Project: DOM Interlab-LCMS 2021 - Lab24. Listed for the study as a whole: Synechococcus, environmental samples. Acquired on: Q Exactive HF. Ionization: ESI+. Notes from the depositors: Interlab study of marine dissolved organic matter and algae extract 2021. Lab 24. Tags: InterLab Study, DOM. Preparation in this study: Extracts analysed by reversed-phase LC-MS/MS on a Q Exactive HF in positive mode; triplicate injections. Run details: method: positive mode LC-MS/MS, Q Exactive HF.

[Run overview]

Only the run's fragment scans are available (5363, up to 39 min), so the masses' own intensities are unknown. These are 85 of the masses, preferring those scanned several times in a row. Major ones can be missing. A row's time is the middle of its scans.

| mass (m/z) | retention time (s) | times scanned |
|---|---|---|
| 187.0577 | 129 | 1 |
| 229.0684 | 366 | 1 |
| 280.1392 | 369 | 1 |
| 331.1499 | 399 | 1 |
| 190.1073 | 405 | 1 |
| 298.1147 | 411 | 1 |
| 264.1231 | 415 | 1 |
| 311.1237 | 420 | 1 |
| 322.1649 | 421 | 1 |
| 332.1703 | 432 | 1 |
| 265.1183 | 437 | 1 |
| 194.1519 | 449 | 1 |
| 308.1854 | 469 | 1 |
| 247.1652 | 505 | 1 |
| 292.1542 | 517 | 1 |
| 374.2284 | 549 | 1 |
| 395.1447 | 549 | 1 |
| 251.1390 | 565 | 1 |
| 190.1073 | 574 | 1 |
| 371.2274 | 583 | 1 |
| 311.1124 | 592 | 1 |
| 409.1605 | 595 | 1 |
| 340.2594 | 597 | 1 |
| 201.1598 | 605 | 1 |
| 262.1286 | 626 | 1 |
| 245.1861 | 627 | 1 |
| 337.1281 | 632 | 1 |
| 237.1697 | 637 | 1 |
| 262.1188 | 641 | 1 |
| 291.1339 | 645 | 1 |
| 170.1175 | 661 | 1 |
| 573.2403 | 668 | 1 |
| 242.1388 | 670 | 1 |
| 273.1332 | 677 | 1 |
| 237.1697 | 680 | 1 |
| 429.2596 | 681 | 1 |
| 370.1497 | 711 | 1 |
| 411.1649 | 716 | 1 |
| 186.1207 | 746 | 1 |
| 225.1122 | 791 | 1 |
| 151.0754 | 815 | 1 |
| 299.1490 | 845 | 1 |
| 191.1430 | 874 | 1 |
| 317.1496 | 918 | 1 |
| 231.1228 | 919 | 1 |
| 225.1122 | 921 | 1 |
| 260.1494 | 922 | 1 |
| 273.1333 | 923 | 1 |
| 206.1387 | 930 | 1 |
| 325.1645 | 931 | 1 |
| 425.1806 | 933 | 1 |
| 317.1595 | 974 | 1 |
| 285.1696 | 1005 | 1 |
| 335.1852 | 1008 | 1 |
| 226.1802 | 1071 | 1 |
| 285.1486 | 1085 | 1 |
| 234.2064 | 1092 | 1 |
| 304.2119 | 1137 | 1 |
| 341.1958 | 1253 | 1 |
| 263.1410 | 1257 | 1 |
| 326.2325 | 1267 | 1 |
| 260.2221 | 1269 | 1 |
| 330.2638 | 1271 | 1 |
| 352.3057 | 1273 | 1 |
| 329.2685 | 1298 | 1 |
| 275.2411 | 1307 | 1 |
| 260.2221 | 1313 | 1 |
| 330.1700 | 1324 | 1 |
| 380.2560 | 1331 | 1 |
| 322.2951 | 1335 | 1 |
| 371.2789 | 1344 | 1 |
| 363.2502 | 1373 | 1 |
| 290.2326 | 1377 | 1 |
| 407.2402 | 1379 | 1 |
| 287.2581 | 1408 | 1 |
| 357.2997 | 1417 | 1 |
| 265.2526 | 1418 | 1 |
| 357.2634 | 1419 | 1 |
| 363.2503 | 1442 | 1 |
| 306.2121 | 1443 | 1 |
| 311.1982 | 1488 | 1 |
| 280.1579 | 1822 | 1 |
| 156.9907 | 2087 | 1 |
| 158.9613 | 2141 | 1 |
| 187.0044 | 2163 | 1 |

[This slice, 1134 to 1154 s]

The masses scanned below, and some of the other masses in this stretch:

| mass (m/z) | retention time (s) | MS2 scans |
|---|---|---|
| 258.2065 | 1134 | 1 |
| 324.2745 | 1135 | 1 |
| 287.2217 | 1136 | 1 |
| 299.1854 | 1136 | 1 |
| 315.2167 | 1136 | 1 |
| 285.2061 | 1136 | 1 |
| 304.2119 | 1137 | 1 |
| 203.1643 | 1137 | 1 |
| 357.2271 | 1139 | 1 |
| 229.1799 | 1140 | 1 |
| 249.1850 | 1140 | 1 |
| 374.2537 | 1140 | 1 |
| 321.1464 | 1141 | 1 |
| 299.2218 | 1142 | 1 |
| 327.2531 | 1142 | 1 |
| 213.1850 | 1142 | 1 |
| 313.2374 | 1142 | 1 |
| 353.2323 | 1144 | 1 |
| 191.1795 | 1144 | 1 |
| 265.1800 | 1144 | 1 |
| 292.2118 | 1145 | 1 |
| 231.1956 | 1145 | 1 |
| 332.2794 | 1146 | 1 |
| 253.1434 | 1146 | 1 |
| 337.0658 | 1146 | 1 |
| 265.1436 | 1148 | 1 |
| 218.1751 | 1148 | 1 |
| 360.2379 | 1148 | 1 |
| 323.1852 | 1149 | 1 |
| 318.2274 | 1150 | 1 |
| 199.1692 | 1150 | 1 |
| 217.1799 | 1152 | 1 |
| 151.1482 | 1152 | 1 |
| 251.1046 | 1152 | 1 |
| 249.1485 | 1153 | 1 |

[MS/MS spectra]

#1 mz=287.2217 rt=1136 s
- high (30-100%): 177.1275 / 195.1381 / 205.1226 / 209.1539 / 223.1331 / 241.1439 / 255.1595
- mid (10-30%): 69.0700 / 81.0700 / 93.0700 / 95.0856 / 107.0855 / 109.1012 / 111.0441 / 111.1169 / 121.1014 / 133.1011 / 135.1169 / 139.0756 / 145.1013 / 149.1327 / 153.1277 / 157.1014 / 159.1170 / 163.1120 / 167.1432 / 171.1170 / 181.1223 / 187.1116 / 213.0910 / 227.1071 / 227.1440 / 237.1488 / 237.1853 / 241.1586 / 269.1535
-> The ion is C16H31O4+. This scan alone may not settle the call. Some main peaks are unassigned, so the spectrum may be mixed.

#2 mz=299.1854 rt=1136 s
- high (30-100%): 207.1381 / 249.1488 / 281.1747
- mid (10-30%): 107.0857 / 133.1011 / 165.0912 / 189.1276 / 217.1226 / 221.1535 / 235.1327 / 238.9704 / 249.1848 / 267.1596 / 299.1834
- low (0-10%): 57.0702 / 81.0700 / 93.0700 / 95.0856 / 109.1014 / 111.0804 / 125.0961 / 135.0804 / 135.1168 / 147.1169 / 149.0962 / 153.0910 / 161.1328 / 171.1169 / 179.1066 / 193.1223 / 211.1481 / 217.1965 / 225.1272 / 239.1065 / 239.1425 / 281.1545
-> The ion is C16H27O5+. This scan alone may not settle the call.
Assigned peaks:
  57.0702 = C4H9+
  81.0700 = C6H9+
  93.0700 = C7H9+
  95.0856 = C7H11+
  107.0857 = C8H11+
  109.1014 = C8H13+
  111.0804 = C7H11O+
  125.0961 = C8H13O+
  133.1011 = C10H13+
  135.0804 = C9H11O+
  135.1168 = C10H15+
  147.1169 = C11H15+
  149.0962 = C10H13O+
  153.0910 = C9H13O2+
  161.1328 = C12H17+
  165.0912 = C10H13O2+
  171.1169 = C13H15+
  179.1066 = C11H15O2+
  189.1276 = C13H17O+
  193.1223 = C12H17O2+
  207.1381 = C13H19O2+ loss of C3H8O3
  217.1226 = C14H17O2+
  221.1535 = C14H21O2+ loss of C2H6O3
  235.1327 = C14H19O3+
  249.1488 = C15H21O3+
  267.1596 = C15H23O4+ loss of CH4O
  281.1747 = C16H25O4+ loss of H2O
  299.1834 = C16H27O5+ precursor

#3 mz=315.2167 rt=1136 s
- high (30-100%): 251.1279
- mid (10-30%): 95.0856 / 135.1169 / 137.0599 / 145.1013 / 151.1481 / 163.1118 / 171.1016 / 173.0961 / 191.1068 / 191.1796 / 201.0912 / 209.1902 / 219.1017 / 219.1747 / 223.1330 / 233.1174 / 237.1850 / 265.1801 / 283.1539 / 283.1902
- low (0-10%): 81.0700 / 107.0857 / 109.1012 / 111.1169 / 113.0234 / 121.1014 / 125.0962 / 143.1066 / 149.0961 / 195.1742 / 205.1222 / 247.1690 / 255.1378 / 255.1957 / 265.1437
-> Likely formula C17H30O5 ([M+H]+, ion C17H31O5+). This scan alone may not settle the call.
Assigned peaks:
  81.0700 = C6H9+
  95.0856 = C7H11+
  107.0857 = C8H11+
  109.1012 = C8H13+
  111.1169 = C8H15+
  113.0234 = C5H5O3+
  121.1014 = C9H13+
  125.0962 = C8H13O+
  135.1169 = C10H15+
  137.0599 = C8H9O2+
  143.1066 = C8H15O2+
  145.1013 = C11H13+
  149.0961 = C10H13O+
  151.1481 = C11H19+
  163.1118 = C11H15O+
  171.1016 = C9H15O3+
  173.0961 = C12H13O+
  191.1796 = C14H23+
  195.1742 = C13H23O+
  209.1902 = C14H25O+
  219.1747 = C15H23O+
  237.1850 = C15H25O2+ loss of C2H6O3
  247.1690 = C16H23O2+
  255.1957 = C15H27O3+ loss of C2H4O2
  265.1801 = C16H25O3+
  283.1902 = C16H27O4+ loss of CH4O

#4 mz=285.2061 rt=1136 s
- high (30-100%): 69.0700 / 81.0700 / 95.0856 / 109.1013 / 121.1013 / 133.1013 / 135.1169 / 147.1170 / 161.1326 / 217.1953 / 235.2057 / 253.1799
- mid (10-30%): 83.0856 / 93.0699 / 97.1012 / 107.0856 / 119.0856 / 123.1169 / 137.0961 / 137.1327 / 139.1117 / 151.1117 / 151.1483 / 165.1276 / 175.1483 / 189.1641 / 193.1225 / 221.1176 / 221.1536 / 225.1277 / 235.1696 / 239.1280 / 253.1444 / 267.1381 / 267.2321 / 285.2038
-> The ion is C16H29O4+.
Assigned peaks:
  69.0700 = C5H9+
  81.0700 = C6H9+
  83.0856 = C6H11+
  93.0699 = C7H9+
  95.0856 = C7H11+
  97.1012 = C7H13+
  107.0856 = C8H11+
  109.1013 = C8H13+
  119.0856 = C9H11+
  121.1013 = C9H13+
  123.1169 = C9H15+
  133.1013 = C10H13+
  135.1169 = C10H15+
  137.0961 = C9H13O+
  137.1327 = C10H17+
  139.1117 = C9H15O+
  147.1170 = C11H15+
  151.1117 = C10H15O+
  151.1483 = C11H19+
  165.1276 = C11H17O+
  175.1483 = C13H19+
  189.1641 = C14H21+
  221.1536 = C14H21O2+
  235.1696 = C15H23O2+
  253.1799 = C15H25O3+ loss of CH4O
  285.2038 = C16H29O4+ precursor

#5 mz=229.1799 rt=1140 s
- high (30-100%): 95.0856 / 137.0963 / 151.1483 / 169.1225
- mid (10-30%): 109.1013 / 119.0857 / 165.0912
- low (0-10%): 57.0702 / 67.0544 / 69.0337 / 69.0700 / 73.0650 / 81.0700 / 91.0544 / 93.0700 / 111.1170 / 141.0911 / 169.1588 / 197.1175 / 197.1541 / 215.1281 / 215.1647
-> Likely formula C13H24O3 ([M+H]+, ion C13H25O3+).
Assigned peaks:
  69.0337 = C4H5O+
  93.0700 = C7H9+
  95.0856 = C7H11+
  109.1013 = C8H13+
  119.0857 = C9H11+
  151.1483 = C11H19+ loss of C2H6O3
  169.1225 = C10H17O2+ loss of C3H8O
  169.1588 = C11H21O+ loss of C2H4O2

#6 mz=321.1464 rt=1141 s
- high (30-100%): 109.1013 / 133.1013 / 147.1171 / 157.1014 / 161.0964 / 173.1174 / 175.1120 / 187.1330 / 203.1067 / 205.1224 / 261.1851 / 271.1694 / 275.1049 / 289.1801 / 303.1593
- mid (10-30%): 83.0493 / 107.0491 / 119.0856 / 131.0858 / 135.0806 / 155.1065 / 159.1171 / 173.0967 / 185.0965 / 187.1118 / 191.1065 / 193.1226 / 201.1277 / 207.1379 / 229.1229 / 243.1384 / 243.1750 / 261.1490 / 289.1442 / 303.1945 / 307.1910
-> Best ion formula, uncertain: C16H26KO4+. Another ion of the same compound would help confirm this.
Assigned peaks:
  83.0493 = C5H7O+
  107.0491 = C7H7O+
  109.1013 = C8H13+
  119.0856 = C9H11+
  131.0858 = C10H11+
  133.1013 = C10H13+
  135.0806 = C9H11O+
  147.1171 = C11H15+
  155.1065 = C9H15O2+
  157.1014 = C12H13+
  159.1171 = C12H15+
  161.0964 = C11H13O+
  173.0967 = C12H13O+
  173.1174 = C9H17O3+
  175.1120 = C12H15O+
  185.0965 = C13H13O+
  187.1118 = C13H15O+
  187.1330 = C10H19O3+
  191.1065 = C12H15O2+
  193.1226 = C12H17O2+
  201.1277 = C14H17O+
  203.1067 = C13H15O2+
  205.1224 = C13H17O2+
  207.1379 = C13H19O2+
  275.1049 = C14H20KO3+ loss of C2H6O

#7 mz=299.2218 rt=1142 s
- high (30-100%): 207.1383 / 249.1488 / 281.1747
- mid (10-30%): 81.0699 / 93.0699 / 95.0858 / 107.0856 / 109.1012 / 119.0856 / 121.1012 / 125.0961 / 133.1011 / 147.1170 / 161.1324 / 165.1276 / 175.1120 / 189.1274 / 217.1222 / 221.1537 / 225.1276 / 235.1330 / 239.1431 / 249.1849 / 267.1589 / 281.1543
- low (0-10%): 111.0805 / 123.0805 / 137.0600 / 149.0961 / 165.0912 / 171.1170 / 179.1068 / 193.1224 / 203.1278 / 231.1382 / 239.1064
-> Best ion formula, uncertain: C17H31O4+. This spectrum alone may not be enough to confirm it.

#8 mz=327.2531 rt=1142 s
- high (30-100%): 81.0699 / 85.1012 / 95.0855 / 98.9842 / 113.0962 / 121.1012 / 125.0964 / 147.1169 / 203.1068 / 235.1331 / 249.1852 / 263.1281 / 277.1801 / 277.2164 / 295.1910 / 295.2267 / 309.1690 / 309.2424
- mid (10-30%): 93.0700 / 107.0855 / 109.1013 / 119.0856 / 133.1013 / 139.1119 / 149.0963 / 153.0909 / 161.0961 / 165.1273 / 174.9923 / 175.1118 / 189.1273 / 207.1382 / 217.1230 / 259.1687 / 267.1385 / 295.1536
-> Likely formula C19H34O4 ([M+H]+, ion C19H35O4+).
Assigned peaks:
  81.0699 = C6H9+
  85.1012 = C6H13+
  93.0700 = C7H9+
  95.0855 = C7H11+
  107.0855 = C8H11+
  109.1013 = C8H13+
  113.0962 = C7H13O+
  119.0856 = C9H11+
  121.1012 = C9H13+
  125.0964 = C8H13O+
  133.1013 = C10H13+
  139.1119 = C9H15O+
  147.1169 = C11H15+
  149.0963 = C10H13O+
  153.0909 = C9H13O2+
  161.0961 = C11H13O+
  165.1273 = C11H17O+
  175.1118 = C12H15O+
  249.1852 = C16H25O2+
  277.2164 = C18H29O2+
  295.2267 = C18H31O3+ loss of CH4O
  309.2424 = C19H33O3+ loss of H2O

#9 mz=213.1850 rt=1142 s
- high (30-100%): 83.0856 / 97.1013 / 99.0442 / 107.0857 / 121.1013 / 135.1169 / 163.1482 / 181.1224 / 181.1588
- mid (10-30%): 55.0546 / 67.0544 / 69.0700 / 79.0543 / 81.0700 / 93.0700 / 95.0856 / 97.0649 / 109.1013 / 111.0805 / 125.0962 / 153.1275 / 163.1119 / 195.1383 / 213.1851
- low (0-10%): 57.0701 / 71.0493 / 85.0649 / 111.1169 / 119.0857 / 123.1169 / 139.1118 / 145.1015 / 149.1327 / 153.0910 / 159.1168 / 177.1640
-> Likely formula C13H24O2 ([M+H]+, ion C13H25O2+).
Assigned peaks:
  55.0546 = C4H7+
  57.0701 = C4H9+
  67.0544 = C5H7+
  69.0700 = C5H9+
  71.0493 = C4H7O+
  79.0543 = C6H7+
  81.0700 = C6H9+
  83.0856 = C6H11+
  85.0649 = C5H9O+
  93.0700 = C7H9+
  95.0856 = C7H11+
  97.0649 = C6H9O+
  97.1013 = C7H13+
  99.0442 = C5H7O2+
  107.0857 = C8H11+
  109.1013 = C8H13+
  111.0805 = C7H11O+
  111.1169 = C8H15+
  123.1169 = C9H15+ loss of C4H10O2
  125.0962 = C8H13O+ loss of C5H12O
  135.1169 = C10H15+
  139.1118 = C9H15O+ loss of C4H10O
  149.1327 = C11H17+
  153.1275 = C10H17O+ loss of C3H8O
  163.1482 = C12H19+
  177.1640 = C13H21+ loss of 2 H2O
  181.1588 = C12H21O+ loss of CH4O
  213.1851 = C13H25O2+ precursor

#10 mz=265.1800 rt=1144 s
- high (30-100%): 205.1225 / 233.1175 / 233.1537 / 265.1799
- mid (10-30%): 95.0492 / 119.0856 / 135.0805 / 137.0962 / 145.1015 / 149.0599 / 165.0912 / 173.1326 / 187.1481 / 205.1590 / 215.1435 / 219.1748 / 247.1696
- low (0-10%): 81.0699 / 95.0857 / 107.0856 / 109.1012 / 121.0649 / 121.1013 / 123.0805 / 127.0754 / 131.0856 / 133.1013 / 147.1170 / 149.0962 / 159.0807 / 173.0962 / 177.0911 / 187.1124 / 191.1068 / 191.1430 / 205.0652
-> Likely formula C16H24O3 ([M+H]+, ion C16H25O3+).
Assigned peaks:
  81.0699 = C6H9+
  95.0492 = C6H7O+
  95.0857 = C7H11+
  107.0856 = C8H11+
  109.1012 = C8H13+
  119.0856 = C9H11+
  121.0649 = C8H9O+
  121.1013 = C9H13+
  123.0805 = C8H11O+
  127.0754 = C7H11O2+
  131.0856 = C10H11+
  133.1013 = C10H13+
  135.0805 = C9H11O+
  137.0962 = C9H13O+
  145.1015 = C11H13+
  147.1170 = C11H15+
  149.0599 = C9H9O2+
  149.0962 = C10H13O+
  165.0912 = C10H13O2+
  173.1326 = C13H17+ loss of C3H8O3
  177.0911 = C11H13O2+ loss of C5H12O
  187.1124 = C13H15O+
  187.1481 = C14H19+ loss of C2H6O3
  191.1068 = C12H15O2+ loss of C4H10O
  191.1430 = C13H19O+ loss of C3H6O2
  205.1225 = C13H17O2+ loss of C3H8O
  205.1590 = C14H21O+ loss of C2H4O2
  215.1435 = C15H19O+
  219.1748 = C15H23O+ loss of CH2O2
  233.1537 = C15H21O2+ loss of CH4O
  247.1696 = C16H23O2+ loss of H2O
  265.1799 = C16H25O3+ precursor

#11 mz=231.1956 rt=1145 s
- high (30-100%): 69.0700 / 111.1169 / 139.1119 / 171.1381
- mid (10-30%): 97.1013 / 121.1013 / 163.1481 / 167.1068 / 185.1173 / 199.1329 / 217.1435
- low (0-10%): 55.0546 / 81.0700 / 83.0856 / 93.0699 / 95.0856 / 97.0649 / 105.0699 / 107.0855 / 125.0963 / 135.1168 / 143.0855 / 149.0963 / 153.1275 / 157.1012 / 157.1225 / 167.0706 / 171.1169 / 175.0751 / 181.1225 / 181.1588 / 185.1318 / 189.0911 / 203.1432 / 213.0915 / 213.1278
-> Likely formula C13H26O3 ([M+H]+, ion C13H27O3+).
Assigned peaks:
  69.0700 = C5H9+
  81.0700 = C6H9+
  83.0856 = C6H11+
  95.0856 = C7H11+
  97.1013 = C7H13+
  107.0855 = C8H11+
  111.1169 = C8H15+
  121.1013 = C9H13+
  125.0963 = C8H13O+
  153.1275 = C10H17O+
  157.1225 = C9H17O2+ loss of C4H10O
  163.1481 = C12H19+
  171.1381 = C10H19O2+ loss of C3H8O
  181.1588 = C12H21O+

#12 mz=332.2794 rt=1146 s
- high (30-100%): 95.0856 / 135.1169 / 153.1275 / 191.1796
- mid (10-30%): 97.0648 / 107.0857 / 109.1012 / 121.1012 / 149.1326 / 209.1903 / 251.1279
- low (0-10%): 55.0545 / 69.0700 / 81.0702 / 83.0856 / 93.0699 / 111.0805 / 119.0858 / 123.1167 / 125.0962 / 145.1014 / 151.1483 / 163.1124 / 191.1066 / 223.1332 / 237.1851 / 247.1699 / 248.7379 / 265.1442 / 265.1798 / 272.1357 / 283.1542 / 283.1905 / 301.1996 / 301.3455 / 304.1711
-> Likely formula C18H34O4 ([M+NH4]+, ion C18H38NO4+).
Assigned peaks:
  81.0702 = C6H9+
  83.0856 = C6H11+
  93.0699 = C7H9+
  95.0856 = C7H11+
  97.0648 = C6H9O+
  107.0857 = C8H11+
  109.1012 = C8H13+
  111.0805 = C7H11O+
  119.0858 = C9H11+
  121.1012 = C9H13+
  123.1167 = C9H15+
  125.0962 = C8H13O+
  135.1169 = C10H15+
  149.1326 = C11H17+
  151.1483 = C11H19+
  153.1275 = C10H17O+
  237.1851 = C15H25O2+

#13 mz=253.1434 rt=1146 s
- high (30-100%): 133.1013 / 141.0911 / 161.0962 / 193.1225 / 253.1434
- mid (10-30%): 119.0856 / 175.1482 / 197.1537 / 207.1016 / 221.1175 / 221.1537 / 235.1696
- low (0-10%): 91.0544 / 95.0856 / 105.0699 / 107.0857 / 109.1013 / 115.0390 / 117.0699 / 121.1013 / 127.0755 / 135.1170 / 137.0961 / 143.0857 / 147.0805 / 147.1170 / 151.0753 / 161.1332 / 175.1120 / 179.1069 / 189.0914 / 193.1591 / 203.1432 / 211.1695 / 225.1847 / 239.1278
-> Likely formula C14H20O4 ([M+H]+, ion C14H21O4+).
Assigned peaks:
  91.0544 = C7H7+
  95.0856 = C7H11+
  105.0699 = C8H9+
  107.0857 = C8H11+
  109.1013 = C8H13+
  115.0390 = C5H7O3+
  117.0699 = C9H9+
  119.0856 = C9H11+
  121.1013 = C9H13+
  127.0755 = C7H11O2+
  133.1013 = C10H13+
  135.1170 = C10H15+
  137.0961 = C9H13O+
  141.0911 = C8H13O2+
  143.0857 = C11H11+
  147.0805 = C10H11O+
  147.1170 = C11H15+
  151.0753 = C9H11O2+
  161.0962 = C11H13O+ loss of C3H8O3
  161.1332 = C12H17+ loss of C2H4O4
  175.1120 = C12H15O+ loss of C2H6O3
  175.1482 = C13H19+ loss of CH2O4
  179.1069 = C11H15O2+ loss of C3H6O2
  189.0914 = C12H13O2+
  193.1225 = C12H17O2+ loss of C2H4O2
  197.1537 = C12H21O2+ loss of C2O2
  207.1016 = C12H15O3+ loss of C2H6O
  221.1175 = C13H17O3+ loss of CH4O
  239.1278 = C13H19O4+ loss of CH2
  253.1434 = C14H21O4+ precursor
Structure candidates for C14H20O4 [M+H]+, most likely first:
  dimethyl adamantane-1,3-dicarboxylate, COC(=O)C12CC3CC(C1)CC(C(=O)OC)(C3)C2: 0.15
  something else: 0.85

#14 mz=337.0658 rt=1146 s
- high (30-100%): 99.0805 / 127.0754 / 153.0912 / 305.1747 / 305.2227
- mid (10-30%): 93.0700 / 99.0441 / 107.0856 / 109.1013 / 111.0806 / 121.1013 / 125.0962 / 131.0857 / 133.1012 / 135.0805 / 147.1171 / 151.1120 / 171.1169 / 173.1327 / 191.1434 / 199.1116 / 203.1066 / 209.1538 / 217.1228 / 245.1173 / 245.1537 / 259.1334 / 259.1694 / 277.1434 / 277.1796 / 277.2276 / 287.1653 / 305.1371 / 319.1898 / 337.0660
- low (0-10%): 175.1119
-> By mass alone: 135.0805 C9H11O+, 133.1012 C10H13+, 131.0857 C10H11+, 127.0754 C7H11O2+, 125.0962 C8H13O+, 121.1013 C9H13+, 111.0806 C7H11O+, 109.1013 C8H13+, 107.0856 C8H11+, 99.0805 C6H11O+, 99.0441 C5H7O2+, 93.0700 C7H9+.

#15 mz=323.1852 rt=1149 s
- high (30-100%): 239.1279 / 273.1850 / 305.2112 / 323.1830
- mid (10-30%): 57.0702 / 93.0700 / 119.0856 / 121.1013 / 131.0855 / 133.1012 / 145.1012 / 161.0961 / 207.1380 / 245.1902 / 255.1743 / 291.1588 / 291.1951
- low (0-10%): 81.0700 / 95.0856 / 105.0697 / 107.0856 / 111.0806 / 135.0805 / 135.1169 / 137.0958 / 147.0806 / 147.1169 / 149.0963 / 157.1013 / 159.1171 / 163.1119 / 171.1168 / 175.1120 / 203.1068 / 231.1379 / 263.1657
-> Neutral losses: CH4O to 291.1588. By mass alone: 171.1168 C13H15+, 163.1119 C11H15O+, 159.1171 C12H15+, 157.1013 C12H13+, 149.0963 C10H13O+, 147.1169 C11H15+, 145.1012 C11H13+, 137.0958 C9H13O+, 135.1169 C10H15+, 135.0805 C9H11O+, 133.1012 C10H13+, 131.0855 C10H11+, 121.1013 C9H13+, 119.0856 C9H11+, 111.0806 C7H11O+, 107.0856 C8H11+, 105.0697 C8H9+, 95.0856 C7H11+, 93.0700 C7H9+, 81.0700 C6H9+, 57.0702 C4H9+.

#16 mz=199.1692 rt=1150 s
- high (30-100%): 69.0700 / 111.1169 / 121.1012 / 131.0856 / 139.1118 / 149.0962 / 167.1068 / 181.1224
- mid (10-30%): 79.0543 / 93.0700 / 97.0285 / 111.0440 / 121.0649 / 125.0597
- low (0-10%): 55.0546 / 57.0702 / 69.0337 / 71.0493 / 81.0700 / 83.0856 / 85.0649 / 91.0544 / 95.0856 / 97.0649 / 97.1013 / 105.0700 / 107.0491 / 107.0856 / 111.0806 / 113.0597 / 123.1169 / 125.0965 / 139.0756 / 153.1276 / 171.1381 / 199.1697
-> Likely formula C12H22O2 ([M+H]+, ion C12H23O2+).

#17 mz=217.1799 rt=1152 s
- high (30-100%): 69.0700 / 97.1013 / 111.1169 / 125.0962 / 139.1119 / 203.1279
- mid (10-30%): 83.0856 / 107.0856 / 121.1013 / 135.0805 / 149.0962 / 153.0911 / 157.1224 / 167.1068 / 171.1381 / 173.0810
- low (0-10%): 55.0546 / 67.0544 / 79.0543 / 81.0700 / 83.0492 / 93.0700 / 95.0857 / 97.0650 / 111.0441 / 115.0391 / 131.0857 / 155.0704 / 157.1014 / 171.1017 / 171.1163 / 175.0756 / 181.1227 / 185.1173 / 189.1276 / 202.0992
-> Likely formula C12H24O3 ([M+H]+, ion C12H25O3+).
Assigned peaks:
  55.0546 = C4H7+
  67.0544 = C5H7+
  69.0700 = C5H9+
  79.0543 = C6H7+
  81.0700 = C6H9+
  83.0856 = C6H11+
  93.0700 = C7H9+
  97.1013 = C7H13+
  107.0856 = C8H11+
  111.1169 = C8H15+
  121.1013 = C9H13+
  139.1119 = C9H15O+
  157.1224 = C9H17O2+ loss of C3H8O
  171.1381 = C10H19O2+ loss of C2H6O

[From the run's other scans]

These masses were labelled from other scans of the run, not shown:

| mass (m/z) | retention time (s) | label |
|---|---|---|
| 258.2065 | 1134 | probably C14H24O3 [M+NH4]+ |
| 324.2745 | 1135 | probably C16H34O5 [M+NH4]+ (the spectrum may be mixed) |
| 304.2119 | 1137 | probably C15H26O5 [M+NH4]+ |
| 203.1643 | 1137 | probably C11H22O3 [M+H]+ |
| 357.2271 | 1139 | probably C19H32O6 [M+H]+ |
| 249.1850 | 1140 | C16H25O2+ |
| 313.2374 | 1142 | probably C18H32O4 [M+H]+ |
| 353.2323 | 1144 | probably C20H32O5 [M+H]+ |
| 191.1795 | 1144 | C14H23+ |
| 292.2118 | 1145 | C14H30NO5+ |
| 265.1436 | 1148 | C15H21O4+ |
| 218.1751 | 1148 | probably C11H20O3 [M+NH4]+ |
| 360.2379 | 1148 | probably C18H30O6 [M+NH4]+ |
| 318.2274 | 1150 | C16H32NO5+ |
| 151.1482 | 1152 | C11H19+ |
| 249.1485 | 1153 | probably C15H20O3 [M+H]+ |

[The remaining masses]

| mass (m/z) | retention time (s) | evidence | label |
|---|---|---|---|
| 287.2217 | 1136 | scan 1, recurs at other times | probably C16H31O4+ (the spectrum may be mixed) (perhaps background, or a peak's tail) |
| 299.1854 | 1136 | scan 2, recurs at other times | probably C16H27O5+ (perhaps background, or a peak's tail) |
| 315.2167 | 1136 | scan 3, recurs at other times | probably C17H30O5 [M+H]+ (perhaps background, or a peak's tail) |
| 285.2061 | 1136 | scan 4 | C16H29O4+ |
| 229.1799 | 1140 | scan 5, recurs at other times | probably C13H24O3 [M+H]+ (perhaps background, or a peak's tail) |
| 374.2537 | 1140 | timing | probably [M+NH4]+ of the molecule that gives 357.2271 (C19H32O6) |
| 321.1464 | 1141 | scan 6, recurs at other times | tentatively C16H26KO4+ (perhaps background, or a peak's tail) |
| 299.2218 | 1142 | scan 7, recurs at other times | tentatively C17H31O4+ (perhaps background, or a peak's tail) |
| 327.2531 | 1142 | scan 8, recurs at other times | probably C19H34O4 [M+H]+ (perhaps background, or a peak's tail) |
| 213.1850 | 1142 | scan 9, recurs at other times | probably C13H24O2 [M+H]+ (perhaps background, or a peak's tail) |
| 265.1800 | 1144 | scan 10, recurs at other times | probably C16H24O3 [M+H]+ (perhaps background, or a peak's tail) |
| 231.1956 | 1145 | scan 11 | probably C13H26O3 [M+H]+ |
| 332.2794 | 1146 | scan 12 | probably C18H34O4 [M+NH4]+ |
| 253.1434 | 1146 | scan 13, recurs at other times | probably C14H20O4 [M+H]+ (perhaps background, or a peak's tail) |
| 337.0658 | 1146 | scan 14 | unlabelled |
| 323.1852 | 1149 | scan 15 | unlabelled |
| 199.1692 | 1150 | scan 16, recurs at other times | probably C12H22O2 [M+H]+ (perhaps background, or a peak's tail) |
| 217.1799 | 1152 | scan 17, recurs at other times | probably C12H24O3 [M+H]+ (perhaps background, or a peak's tail) |
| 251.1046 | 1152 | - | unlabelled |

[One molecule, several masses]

- At 1139 s, 2 masses probably come from one molecule, C19H32O6: 357.2271 [M+H]+ and 374.2537 [M+NH4]+.